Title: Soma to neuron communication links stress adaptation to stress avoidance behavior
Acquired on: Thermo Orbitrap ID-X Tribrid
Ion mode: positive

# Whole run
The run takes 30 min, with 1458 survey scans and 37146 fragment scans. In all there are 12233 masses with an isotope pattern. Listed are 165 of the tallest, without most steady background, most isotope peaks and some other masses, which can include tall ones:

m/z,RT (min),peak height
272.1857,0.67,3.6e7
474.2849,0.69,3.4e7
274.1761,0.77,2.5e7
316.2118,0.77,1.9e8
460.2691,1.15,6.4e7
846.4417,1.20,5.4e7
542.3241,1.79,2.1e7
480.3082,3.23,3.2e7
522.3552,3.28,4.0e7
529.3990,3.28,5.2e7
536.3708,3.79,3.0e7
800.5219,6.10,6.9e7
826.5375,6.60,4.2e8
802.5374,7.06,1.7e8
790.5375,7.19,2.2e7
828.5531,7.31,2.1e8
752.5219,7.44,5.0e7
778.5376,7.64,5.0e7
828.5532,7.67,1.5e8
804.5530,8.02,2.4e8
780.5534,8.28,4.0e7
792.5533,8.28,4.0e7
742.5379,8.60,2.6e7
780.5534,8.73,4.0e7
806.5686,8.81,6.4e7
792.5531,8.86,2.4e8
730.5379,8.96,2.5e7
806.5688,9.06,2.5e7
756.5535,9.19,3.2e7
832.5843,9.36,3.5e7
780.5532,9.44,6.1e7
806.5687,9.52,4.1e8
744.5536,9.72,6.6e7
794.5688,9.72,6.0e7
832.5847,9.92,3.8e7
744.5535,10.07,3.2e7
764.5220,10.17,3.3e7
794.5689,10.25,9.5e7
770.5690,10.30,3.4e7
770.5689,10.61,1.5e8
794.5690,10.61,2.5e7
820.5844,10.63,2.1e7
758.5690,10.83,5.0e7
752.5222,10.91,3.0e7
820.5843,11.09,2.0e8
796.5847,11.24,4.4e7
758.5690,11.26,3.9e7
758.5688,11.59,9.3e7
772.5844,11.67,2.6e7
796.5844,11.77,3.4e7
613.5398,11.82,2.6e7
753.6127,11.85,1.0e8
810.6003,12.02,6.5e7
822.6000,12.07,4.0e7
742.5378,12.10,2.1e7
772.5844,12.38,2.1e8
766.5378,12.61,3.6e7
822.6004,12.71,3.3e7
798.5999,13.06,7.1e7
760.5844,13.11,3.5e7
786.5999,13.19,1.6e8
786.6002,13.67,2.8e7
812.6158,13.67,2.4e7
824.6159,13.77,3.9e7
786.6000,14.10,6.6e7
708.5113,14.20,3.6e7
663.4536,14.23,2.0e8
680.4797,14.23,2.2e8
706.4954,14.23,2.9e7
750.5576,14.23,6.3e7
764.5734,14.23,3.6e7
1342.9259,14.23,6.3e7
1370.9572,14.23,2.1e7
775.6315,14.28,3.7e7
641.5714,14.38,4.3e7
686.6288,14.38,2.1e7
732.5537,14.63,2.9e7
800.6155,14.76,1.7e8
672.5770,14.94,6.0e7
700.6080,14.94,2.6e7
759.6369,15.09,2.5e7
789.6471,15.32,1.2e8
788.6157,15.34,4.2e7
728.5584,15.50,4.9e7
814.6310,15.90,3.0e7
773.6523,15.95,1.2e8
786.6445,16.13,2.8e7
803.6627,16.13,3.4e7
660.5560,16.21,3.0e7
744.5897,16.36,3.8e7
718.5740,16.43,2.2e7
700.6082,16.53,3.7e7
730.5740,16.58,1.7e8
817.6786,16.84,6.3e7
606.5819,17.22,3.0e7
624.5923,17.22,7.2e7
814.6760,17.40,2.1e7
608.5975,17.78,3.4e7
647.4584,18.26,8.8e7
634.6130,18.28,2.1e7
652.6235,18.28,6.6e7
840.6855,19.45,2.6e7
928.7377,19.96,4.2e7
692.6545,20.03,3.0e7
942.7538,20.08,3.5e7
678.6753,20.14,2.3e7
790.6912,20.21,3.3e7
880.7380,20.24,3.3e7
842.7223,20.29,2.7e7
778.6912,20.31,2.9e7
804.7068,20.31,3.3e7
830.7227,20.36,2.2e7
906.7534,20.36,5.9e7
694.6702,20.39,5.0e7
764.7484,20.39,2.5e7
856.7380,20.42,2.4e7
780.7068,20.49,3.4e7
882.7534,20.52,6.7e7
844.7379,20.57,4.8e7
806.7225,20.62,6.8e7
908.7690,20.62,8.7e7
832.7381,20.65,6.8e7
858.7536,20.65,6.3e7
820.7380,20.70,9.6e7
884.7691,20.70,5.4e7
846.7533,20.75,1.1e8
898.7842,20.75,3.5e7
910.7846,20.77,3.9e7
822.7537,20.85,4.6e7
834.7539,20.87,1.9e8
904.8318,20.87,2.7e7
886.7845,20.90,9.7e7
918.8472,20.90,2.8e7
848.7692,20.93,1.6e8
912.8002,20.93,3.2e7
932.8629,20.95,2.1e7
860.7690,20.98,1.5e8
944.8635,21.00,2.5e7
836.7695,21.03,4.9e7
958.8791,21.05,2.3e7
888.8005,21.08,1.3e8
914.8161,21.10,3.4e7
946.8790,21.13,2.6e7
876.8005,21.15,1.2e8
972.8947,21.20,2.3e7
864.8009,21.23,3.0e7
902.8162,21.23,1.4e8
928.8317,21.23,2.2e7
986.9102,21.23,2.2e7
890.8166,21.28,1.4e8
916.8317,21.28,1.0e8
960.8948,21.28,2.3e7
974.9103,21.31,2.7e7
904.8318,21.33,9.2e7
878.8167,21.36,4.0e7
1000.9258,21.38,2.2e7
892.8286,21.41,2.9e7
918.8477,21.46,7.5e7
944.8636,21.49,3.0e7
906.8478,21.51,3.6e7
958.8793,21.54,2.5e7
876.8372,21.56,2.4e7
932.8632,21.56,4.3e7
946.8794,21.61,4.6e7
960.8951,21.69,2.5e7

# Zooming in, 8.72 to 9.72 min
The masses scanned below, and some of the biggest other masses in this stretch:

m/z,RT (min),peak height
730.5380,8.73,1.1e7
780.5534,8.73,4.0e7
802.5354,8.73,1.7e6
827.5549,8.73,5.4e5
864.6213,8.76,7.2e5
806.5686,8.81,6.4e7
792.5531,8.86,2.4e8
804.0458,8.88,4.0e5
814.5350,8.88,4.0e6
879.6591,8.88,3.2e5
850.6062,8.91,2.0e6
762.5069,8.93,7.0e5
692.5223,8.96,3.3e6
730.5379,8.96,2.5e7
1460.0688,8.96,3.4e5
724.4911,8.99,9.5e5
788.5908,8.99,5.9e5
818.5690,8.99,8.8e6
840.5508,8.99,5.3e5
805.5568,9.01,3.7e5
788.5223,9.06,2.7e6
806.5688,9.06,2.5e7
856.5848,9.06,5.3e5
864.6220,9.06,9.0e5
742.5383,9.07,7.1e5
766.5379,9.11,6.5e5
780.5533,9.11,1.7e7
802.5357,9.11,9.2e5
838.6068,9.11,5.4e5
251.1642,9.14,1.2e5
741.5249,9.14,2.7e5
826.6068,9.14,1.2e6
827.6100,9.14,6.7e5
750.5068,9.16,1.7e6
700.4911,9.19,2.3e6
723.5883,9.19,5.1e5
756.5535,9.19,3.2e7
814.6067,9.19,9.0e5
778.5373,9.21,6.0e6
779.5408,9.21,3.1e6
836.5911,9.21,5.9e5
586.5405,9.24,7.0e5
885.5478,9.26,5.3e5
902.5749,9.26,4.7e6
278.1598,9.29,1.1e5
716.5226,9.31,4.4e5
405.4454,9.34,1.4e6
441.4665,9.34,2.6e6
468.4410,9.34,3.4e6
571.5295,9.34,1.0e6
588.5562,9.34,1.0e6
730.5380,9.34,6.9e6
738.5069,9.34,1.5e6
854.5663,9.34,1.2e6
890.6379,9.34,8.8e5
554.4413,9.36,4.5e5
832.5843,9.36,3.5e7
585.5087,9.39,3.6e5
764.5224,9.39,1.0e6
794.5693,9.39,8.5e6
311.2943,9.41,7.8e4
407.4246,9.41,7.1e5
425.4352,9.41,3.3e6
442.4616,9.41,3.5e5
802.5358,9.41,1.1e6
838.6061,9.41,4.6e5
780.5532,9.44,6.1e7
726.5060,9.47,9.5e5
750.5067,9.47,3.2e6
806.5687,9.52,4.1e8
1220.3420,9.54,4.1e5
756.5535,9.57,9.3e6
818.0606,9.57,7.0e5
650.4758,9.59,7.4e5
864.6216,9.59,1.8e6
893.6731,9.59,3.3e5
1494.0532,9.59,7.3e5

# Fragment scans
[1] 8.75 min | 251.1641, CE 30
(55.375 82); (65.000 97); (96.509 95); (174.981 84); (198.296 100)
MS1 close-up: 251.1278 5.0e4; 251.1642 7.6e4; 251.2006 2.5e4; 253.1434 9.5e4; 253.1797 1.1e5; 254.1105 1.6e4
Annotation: Best ion formula, uncertain: C15H23O3+. A better scan would help confirm this. Some main peaks are unassigned, so the spectrum may be mixed.

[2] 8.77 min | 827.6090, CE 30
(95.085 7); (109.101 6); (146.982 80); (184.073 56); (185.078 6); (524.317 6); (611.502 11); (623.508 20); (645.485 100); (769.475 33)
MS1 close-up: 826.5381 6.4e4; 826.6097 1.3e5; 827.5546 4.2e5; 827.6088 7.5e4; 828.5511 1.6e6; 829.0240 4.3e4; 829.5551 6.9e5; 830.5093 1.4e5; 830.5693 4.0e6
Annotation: Fragments with one fitting formula: 109.101 C8H13+, 95.085 C7H11+. No formula scored well. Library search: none. The spectrum may be mixed.

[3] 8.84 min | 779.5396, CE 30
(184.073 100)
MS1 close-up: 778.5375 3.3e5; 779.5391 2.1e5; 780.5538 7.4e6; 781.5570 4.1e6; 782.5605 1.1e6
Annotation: Best ion formula, uncertain: C44H77NO8P+.

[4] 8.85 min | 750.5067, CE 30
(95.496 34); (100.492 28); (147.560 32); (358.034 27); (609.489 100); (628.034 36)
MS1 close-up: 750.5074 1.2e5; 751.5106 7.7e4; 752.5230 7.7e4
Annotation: Ion formula C42H73NO8P+; adduct and structure open. Some main peaks are unassigned, so the spectrum may be mixed.

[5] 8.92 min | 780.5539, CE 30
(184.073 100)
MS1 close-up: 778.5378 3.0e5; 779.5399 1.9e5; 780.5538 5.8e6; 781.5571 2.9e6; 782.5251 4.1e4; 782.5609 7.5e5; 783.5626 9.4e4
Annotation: C44H79NO8P+; most likely C44H78NO8P as [M+H]+. No structure assigned. Class: Glycerophospholipids.
Assigned peaks: 184.073: C5H15NO4P+

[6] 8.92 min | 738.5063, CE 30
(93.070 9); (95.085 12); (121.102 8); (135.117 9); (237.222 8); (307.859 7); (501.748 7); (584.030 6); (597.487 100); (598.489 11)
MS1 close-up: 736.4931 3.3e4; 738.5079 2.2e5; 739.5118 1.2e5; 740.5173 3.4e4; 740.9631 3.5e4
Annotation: PE 36:5, C41H72NO8P, [M+H]+; phosphatidylethanolamine by its class-specific fragments. Only the total of carbons and double bonds is known.
Assigned peaks: 93.070: C7H9+ | 95.085: C7H11+ | 121.102: C9H13+ | 135.117: C10H15+ | 597.487: C39H65O4+

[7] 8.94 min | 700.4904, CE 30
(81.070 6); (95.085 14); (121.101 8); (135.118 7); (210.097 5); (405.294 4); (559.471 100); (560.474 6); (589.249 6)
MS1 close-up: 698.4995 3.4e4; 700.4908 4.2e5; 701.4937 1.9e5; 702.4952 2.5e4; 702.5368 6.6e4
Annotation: Lipid: PE 33:3 (C38H70NO8P, [M+H]+). Sum composition; the individual chains are not resolved.
Assigned peaks: 81.070: C6H9+ | 95.085: C7H11+ | 121.101: C9H13+ | 559.471: C36H63O4+

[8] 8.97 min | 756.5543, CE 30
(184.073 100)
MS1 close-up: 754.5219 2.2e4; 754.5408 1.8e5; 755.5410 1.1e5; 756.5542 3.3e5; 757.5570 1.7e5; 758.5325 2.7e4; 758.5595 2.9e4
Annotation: C42H79NO8P+; most likely C42H78NO8P as [M+H]+. No structure assigned.
Assigned peaks: 184.073: C5H15NO4P+

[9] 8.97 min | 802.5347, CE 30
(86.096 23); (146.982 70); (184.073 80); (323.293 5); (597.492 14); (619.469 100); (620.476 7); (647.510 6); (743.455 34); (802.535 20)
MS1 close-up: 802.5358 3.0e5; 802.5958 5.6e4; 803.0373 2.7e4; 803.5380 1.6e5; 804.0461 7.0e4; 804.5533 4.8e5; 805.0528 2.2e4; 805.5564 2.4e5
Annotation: Elutes with scan 5, and together they fit one molecule, C44H78NO8P, as [M+H]+ there and [M+Na]+ here. So this ion is probably C44H78NNaO8P+.
Assigned peaks: 86.096: C5H12N+ | 146.982: C2H5NaO4P+ | 323.293: C21H39O2+ | 620.476: C35H68NNaO4P+ | 802.535: C44H78NNaO8P+ precursor

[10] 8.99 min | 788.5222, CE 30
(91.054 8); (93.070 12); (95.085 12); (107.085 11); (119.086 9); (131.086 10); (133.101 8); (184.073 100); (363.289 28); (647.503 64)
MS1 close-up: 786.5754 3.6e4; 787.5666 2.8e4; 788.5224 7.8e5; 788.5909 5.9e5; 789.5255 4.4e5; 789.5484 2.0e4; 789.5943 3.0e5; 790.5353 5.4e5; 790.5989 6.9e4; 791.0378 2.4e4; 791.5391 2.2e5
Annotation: Ion formula C45H75NO8P+; adduct and structure open.
Assigned peaks: 91.054: C7H7+ | 93.070: C7H9+ | 95.085: C7H11+ | 107.085: C8H11+ | 119.086: C9H11+ | 131.086: C10H11+ | 133.101: C10H13+ | 184.073: C5H15NO4P+ | 363.289: C23H39O3+ | 647.503: C43H67O4+

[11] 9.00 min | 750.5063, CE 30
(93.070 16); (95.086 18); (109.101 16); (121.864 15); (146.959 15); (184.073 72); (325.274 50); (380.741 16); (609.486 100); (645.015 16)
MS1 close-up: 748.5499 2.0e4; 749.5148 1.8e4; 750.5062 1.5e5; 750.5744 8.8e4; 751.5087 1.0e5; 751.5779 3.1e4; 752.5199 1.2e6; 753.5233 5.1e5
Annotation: Ion formula C42H73NO8P+; adduct and structure open. Class: Glycerophospholipids.
Assigned peaks: 93.070: C7H9+ | 95.086: C7H11+ | 109.101: C8H13+ | 184.073: C5H15NO4P+ | 609.486: C40H65O4+

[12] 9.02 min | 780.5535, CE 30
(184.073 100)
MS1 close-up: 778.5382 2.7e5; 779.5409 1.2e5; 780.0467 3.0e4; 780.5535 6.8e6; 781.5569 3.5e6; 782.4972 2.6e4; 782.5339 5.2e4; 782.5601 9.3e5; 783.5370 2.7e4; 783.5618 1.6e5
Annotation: C44H79NO8P+; most likely C44H78NO8P as [M+H]+. No structure assigned. Class: Glycerophospholipids.
Assigned peaks: 184.073: C5H15NO4P+

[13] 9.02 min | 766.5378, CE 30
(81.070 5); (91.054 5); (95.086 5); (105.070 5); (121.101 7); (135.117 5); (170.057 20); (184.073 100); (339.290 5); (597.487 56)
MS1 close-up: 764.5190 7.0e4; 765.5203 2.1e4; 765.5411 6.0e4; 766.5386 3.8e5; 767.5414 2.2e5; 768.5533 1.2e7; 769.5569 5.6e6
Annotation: Ion formula C43H77NO8P+; adduct and structure open. Class: Glycerophospholipids.
Assigned peaks: 81.070: C6H9+ | 91.054: C7H7+ | 95.086: C7H11+ | 105.070: C8H9+ | 121.101: C9H13+ | 135.117: C10H15+ | 170.057: C4H13NO4P+ | 184.073: C5H15NO4P+ | 597.487: C39H65O4+

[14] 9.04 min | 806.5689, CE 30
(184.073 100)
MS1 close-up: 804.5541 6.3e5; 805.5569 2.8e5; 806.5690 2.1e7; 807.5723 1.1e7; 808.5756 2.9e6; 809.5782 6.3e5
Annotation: Lipid PC 38:6 (C46H80NO8P, [M+H]+); chains and positions are not fixed.
Assigned peaks: 184.073: C5H15NO4P+

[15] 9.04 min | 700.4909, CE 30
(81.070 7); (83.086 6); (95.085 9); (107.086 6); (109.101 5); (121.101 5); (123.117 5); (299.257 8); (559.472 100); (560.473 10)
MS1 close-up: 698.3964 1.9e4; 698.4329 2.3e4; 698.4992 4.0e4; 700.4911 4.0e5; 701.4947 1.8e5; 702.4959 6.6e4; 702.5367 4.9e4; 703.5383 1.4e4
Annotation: phosphatidylethanolamine; PE 33:3; C38H70NO8P; [M+H]+.
Assigned peaks: 81.070: C6H9+ | 83.086: C6H11+ | 95.085: C7H11+ | 107.086: C8H11+ | 109.101: C8H13+ | 121.101: C9H13+ | 123.117: C9H15+ | 299.257: C18H35O3+ | 559.472: C36H63O4+

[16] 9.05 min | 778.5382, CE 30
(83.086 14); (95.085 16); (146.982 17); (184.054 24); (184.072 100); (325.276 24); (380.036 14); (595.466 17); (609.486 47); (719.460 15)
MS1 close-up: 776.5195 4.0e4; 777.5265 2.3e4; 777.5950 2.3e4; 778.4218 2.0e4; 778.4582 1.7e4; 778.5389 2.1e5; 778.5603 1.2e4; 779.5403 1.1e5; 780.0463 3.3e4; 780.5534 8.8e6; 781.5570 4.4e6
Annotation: Comes out with scan 8, and the two masses fit one molecule, C42H78NO8P, as [M+H]+ there and [M+Na]+ here. From this scan alone: Best ion formula, uncertain: C44H77NO8P+.
Assigned peaks: 83.086: C6H11+ | 95.085: C7H11+ | 184.072: C5H15NO4P+ | 325.276: C23H35N+• | 609.486: C40H65O4+

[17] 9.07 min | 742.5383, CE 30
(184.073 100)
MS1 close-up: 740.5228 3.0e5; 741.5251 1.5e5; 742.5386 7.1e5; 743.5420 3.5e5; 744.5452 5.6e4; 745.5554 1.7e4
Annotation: C41H77NO8P+; most likely C41H76NO8P as [M+H]+. No structure assigned. Class: Glycerophospholipids.
Assigned peaks: 184.073: C5H15NO4P+

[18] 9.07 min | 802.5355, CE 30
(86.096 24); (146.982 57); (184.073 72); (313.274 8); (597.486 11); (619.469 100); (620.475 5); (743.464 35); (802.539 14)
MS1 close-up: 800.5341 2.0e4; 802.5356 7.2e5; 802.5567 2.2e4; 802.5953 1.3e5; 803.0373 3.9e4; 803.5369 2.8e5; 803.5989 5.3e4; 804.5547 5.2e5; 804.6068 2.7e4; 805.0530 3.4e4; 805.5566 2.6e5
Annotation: Appears at about the same time as scan 5, and together they fit one molecule, C44H78NO8P, as [M+H]+ there and [M+Na]+ here. So this ion is probably C44H78NNaO8P+.
Assigned peaks: 86.096: C5H12N+ | 146.982: C2H5NaO4P+ | 597.486: C39H65O4+ | 802.539: C44H78NNaO8P+ precursor

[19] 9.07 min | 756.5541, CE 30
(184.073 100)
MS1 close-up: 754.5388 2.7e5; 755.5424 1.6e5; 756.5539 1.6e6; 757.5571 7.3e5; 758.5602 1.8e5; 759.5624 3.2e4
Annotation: C42H79NO8P+; most likely C42H78NO8P as [M+H]+. No structure assigned. Class: Glycerophospholipids.
Assigned peaks: 184.073: C5H15NO4P+

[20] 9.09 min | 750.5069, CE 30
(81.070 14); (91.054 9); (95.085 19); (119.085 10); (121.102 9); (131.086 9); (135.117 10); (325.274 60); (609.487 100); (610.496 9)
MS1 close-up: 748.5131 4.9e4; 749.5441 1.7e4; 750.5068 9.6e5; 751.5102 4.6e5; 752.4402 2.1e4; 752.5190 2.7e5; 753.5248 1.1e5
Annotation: Level 3: PE 37:6 | C42H72NO8P | [M+H]+. Only the total of carbons and double bonds is known.
Assigned peaks: 81.070: C6H9+ | 91.054: C7H7+ | 95.085: C7H11+ | 119.085: C9H11+ | 121.102: C9H13+ | 131.086: C10H11+ | 135.117: C10H15+ | 325.274: C20H37O3+ | 609.487: C40H65O4+ | 610.496: C36H69NO4P+

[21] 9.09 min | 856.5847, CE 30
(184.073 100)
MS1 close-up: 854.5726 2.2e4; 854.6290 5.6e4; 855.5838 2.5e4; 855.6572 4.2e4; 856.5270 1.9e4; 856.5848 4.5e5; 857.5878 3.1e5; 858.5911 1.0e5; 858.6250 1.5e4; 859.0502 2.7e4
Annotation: Probably PC 42:9, C50H82NO8P, as [M+H]+.
Assigned peaks: 184.073: C5H15NO4P+

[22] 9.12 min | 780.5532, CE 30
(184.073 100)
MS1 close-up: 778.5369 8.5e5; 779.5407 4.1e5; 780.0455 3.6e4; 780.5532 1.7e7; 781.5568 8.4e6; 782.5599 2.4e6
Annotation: C44H79NO8P+; most likely C44H78NO8P as [M+H]+. No structure assigned. Class: Glycerophospholipids.
Assigned peaks: 184.073: C5H15NO4P+

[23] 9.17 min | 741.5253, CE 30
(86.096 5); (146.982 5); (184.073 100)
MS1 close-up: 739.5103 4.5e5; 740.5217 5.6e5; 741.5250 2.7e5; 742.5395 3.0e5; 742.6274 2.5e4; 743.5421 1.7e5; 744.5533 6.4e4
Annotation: Best ion formula, uncertain: C41H75NO8P+.

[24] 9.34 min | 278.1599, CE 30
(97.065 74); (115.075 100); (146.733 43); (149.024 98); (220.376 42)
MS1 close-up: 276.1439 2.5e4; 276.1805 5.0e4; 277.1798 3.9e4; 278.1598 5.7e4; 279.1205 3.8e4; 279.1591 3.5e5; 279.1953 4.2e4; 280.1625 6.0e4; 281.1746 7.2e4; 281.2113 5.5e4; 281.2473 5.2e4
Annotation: Best ion formula, uncertain: C12H24NO6+. This spectrum alone may not be enough to confirm it.
Assigned peaks: 97.065: C6H9O+ | 115.075: C6H11O2+ | 149.024: C8H5O3+

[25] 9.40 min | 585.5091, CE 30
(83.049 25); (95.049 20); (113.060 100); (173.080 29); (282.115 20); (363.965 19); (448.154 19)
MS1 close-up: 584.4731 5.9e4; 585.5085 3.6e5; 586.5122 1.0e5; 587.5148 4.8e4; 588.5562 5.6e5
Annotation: Formula candidates: C35H69O6+, score 0.71. If right, neutral C35H68O6, [M+H]+. Assuming C35H69O6+: fragment formulas: 173.080 C8H13O4+, 113.060 C6H9O2+, 95.049 C6H7O+, 83.049 C5H7O+. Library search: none.

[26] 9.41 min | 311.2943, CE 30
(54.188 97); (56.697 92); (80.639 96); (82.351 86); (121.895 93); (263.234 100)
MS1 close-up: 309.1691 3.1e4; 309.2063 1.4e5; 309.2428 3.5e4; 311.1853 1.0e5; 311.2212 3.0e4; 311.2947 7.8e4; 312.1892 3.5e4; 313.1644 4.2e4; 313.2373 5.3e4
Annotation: Best ion formula, uncertain: C20H39O2+. A better scan would help confirm this. Some main peaks are unassigned, so the spectrum may be mixed. The spectrum may be mixed.

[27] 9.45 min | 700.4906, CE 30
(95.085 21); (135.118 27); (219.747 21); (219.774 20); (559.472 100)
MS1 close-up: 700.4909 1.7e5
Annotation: Level 3: PE 33:3 | C38H70NO8P | [M+H]+.
Assigned peaks: 95.085: C7H11+ | 559.472: C36H63O4+

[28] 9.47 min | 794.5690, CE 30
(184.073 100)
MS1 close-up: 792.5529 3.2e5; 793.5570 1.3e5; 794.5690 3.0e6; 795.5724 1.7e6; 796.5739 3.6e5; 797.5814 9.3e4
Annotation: C45H81NO8P+; most likely C45H80NO8P as [M+H]+. No structure assigned. Class: Glycerophospholipids.
Assigned peaks: 184.073: C5H15NO4P+

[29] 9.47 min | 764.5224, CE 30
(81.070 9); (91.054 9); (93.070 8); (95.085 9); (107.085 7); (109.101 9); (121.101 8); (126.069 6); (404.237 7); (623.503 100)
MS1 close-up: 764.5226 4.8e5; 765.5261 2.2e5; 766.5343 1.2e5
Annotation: [M+H]+ of PE 38:6, C43H74NO8P (rule-based lipid annotation).
Assigned peaks: 81.070: C6H9+ | 91.054: C7H7+ | 93.070: C7H9+ | 95.085: C7H11+ | 107.085: C8H11+ | 109.101: C8H13+ | 121.101: C9H13+ | 404.237: C30H30N+ | 623.503: C41H67O4+

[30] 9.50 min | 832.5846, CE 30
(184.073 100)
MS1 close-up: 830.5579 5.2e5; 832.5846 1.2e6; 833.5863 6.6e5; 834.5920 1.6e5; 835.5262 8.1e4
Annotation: C48H83NO8P+; most likely C48H82NO8P as [M+H]+. No structure assigned. Class: Glycerophospholipids.
Assigned peaks: 184.073: C5H15NO4P+

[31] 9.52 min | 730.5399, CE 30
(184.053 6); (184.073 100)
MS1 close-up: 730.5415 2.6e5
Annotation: phosphatidylcholine; PC 32:2; C40H76NO8P; [M+H]+.
Assigned peaks: 184.073: C5H15NO4P+

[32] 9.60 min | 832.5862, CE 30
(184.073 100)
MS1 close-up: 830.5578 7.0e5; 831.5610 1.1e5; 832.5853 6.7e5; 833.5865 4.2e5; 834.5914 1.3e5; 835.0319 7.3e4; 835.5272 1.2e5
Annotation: C48H83NO8P+; most likely C48H82NO8P as [M+H]+. No structure assigned.
Assigned peaks: 184.073: C5H15NO4P+

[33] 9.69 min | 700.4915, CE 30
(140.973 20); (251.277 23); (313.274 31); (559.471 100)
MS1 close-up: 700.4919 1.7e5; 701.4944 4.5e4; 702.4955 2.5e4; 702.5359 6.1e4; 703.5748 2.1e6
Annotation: Best ion formula, uncertain: C38H71NO8P+. Class: Glycerophospholipids.
Assigned peaks: 313.274: C19H37O3+ | 559.471: C36H63O4+

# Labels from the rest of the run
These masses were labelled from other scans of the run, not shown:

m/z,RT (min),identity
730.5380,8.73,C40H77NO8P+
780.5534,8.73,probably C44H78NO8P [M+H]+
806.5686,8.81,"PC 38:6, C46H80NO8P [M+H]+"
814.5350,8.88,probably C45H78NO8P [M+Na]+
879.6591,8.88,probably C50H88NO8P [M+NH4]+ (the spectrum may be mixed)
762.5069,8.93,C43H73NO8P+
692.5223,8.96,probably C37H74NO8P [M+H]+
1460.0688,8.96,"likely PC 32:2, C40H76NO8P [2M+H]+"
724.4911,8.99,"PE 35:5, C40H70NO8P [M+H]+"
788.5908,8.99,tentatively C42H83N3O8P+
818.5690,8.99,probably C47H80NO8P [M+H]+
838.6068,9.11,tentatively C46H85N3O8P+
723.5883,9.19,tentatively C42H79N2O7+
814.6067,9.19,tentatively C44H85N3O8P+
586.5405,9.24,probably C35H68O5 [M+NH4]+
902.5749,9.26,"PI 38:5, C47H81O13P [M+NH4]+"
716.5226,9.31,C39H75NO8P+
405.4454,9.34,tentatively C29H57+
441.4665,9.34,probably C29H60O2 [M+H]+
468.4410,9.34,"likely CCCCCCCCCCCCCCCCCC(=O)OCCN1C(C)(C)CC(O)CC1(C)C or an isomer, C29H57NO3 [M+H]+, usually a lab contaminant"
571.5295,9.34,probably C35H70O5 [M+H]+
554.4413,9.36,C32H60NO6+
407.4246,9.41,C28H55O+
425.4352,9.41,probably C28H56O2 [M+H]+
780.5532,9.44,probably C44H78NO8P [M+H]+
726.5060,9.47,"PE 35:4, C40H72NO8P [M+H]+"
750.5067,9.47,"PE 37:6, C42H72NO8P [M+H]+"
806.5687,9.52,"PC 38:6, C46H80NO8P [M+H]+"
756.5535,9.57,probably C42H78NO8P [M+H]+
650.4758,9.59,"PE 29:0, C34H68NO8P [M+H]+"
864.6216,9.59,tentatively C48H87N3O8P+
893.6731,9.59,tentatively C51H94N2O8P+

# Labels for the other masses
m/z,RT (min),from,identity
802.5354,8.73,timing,probably [M+Na]+ of the molecule that gives 780.5534 (C44H78NO8P)
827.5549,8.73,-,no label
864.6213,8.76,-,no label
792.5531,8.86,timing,probably [M+H]+ of the molecule that gives 814.5350 (C45H78NO8P)
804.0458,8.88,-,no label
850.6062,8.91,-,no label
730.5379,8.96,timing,probably [M+H]+ of the molecule that gives 1460.0688 (likely PC 32:2)
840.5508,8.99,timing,probably [M+Na]+ of the molecule that gives 818.5690 (C47H80NO8P)
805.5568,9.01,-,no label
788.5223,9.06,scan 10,C45H75NO8P+
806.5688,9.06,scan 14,"PC 38:6, C46H80NO8P [M+H]+"
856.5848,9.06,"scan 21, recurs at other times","likely PC 42:9, C50H82NO8P [M+H]+ (perhaps background, or a peak's tail)"
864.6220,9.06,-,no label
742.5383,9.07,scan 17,probably C41H76NO8P [M+H]+
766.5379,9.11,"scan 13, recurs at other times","C43H77NO8P+ (perhaps background, or a peak's tail)"
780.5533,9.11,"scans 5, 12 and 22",probably C44H78NO8P [M+H]+
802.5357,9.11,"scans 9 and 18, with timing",probably [M+Na]+ of the molecule that gives 780.5533 (C44H78NO8P)
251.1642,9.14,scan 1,tentatively C15H23O3+ (the spectrum may be mixed)
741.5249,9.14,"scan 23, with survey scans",probably an isotope peak of 740.5217
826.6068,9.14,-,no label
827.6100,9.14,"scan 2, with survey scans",probably an isotope peak of 826.6068
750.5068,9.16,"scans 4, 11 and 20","PE 37:6, C42H72NO8P [M+H]+"
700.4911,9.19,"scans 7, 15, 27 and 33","PE 33:3, C38H70NO8P [M+H]+"
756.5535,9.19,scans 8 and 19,probably C42H78NO8P [M+H]+
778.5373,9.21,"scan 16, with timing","tentatively C44H77NO8P+, though it may just be [M+Na]+ of the molecule that gives 756.5535 (C42H78NO8P)"
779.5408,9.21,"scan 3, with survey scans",probably an isotope peak of 778.5373
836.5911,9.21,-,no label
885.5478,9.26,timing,probably [M+H]+ of the molecule that gives 902.5749 (PI 38:5)
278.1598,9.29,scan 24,tentatively C12H24NO6+
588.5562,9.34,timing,probably [M+NH4]+ of the molecule that gives 571.5295 (C35H70O5)
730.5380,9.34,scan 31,"PC 32:2, C40H76NO8P [M+H]+"
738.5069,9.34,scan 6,"PE 36:5, C41H72NO8P [M+H]+"
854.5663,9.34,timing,probably [M+Na]+ of the molecule that gives 832.5843 (C48H82NO8P)
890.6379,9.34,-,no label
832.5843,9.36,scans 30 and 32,probably C48H82NO8P [M+H]+
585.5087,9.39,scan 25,no label
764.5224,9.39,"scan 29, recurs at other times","PE 38:6, C43H74NO8P [M+H]+ (perhaps background, or a peak's tail)"
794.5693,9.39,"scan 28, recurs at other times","probably C45H80NO8P [M+H]+ (perhaps background, or a peak's tail)"
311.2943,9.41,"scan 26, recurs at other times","tentatively C20H39O2+ (the spectrum may be mixed) (perhaps background, or a peak's tail)"
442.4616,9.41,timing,probably [M+NH4]+ of the molecule that gives 425.4352 (C28H56O2)
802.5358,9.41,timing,probably [M+Na]+ of the molecule that gives 780.5532 (C44H78NO8P)
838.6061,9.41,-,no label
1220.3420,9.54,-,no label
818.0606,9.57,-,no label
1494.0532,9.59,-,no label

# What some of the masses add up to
- At 8.73 min, 2 masses probably come from one molecule, C44H78NO8P: 780.5534 [M+H]+ and 802.5354 [M+Na]+.
- At 8.88 min, 2 masses probably come from one molecule, C45H78NO8P: 814.5350 [M+Na]+ and 792.5531 [M+H]+.
- At 8.96 min, 2 masses probably come from one molecule, likely PC 32:2 (C40H76NO8P): 1460.0688 [2M+H]+ and 730.5379 [M+H]+.
- At 8.99 min, 2 masses probably come from one molecule, C47H80NO8P: 818.5690 [M+H]+ and 840.5508 [M+Na]+.
- At 9.11 min, 2 masses probably come from one molecule, C44H78NO8P: 780.5533 [M+H]+ and 802.5357 [M+Na]+.
- At 9.26 min, 2 masses probably come from one molecule, PI 38:5 (C47H81O13P): 902.5749 [M+NH4]+ and 885.5478 [M+H]+.
- At 9.34 min, 2 masses probably come from one molecule, C35H70O5: 571.5295 [M+H]+ and 588.5562 [M+NH4]+.
- At 9.36 min, 2 masses probably come from one molecule, C48H82NO8P: 832.5843 [M+H]+ and 854.5663 [M+Na]+.
- At 9.41 min, 2 masses probably come from one molecule, C28H56O2: 425.4352 [M+H]+ and 442.4616 [M+NH4]+.
- At 9.44 min, 2 masses probably come from one molecule, C44H78NO8P: 780.5532 [M+H]+ and 802.5358 [M+Na]+.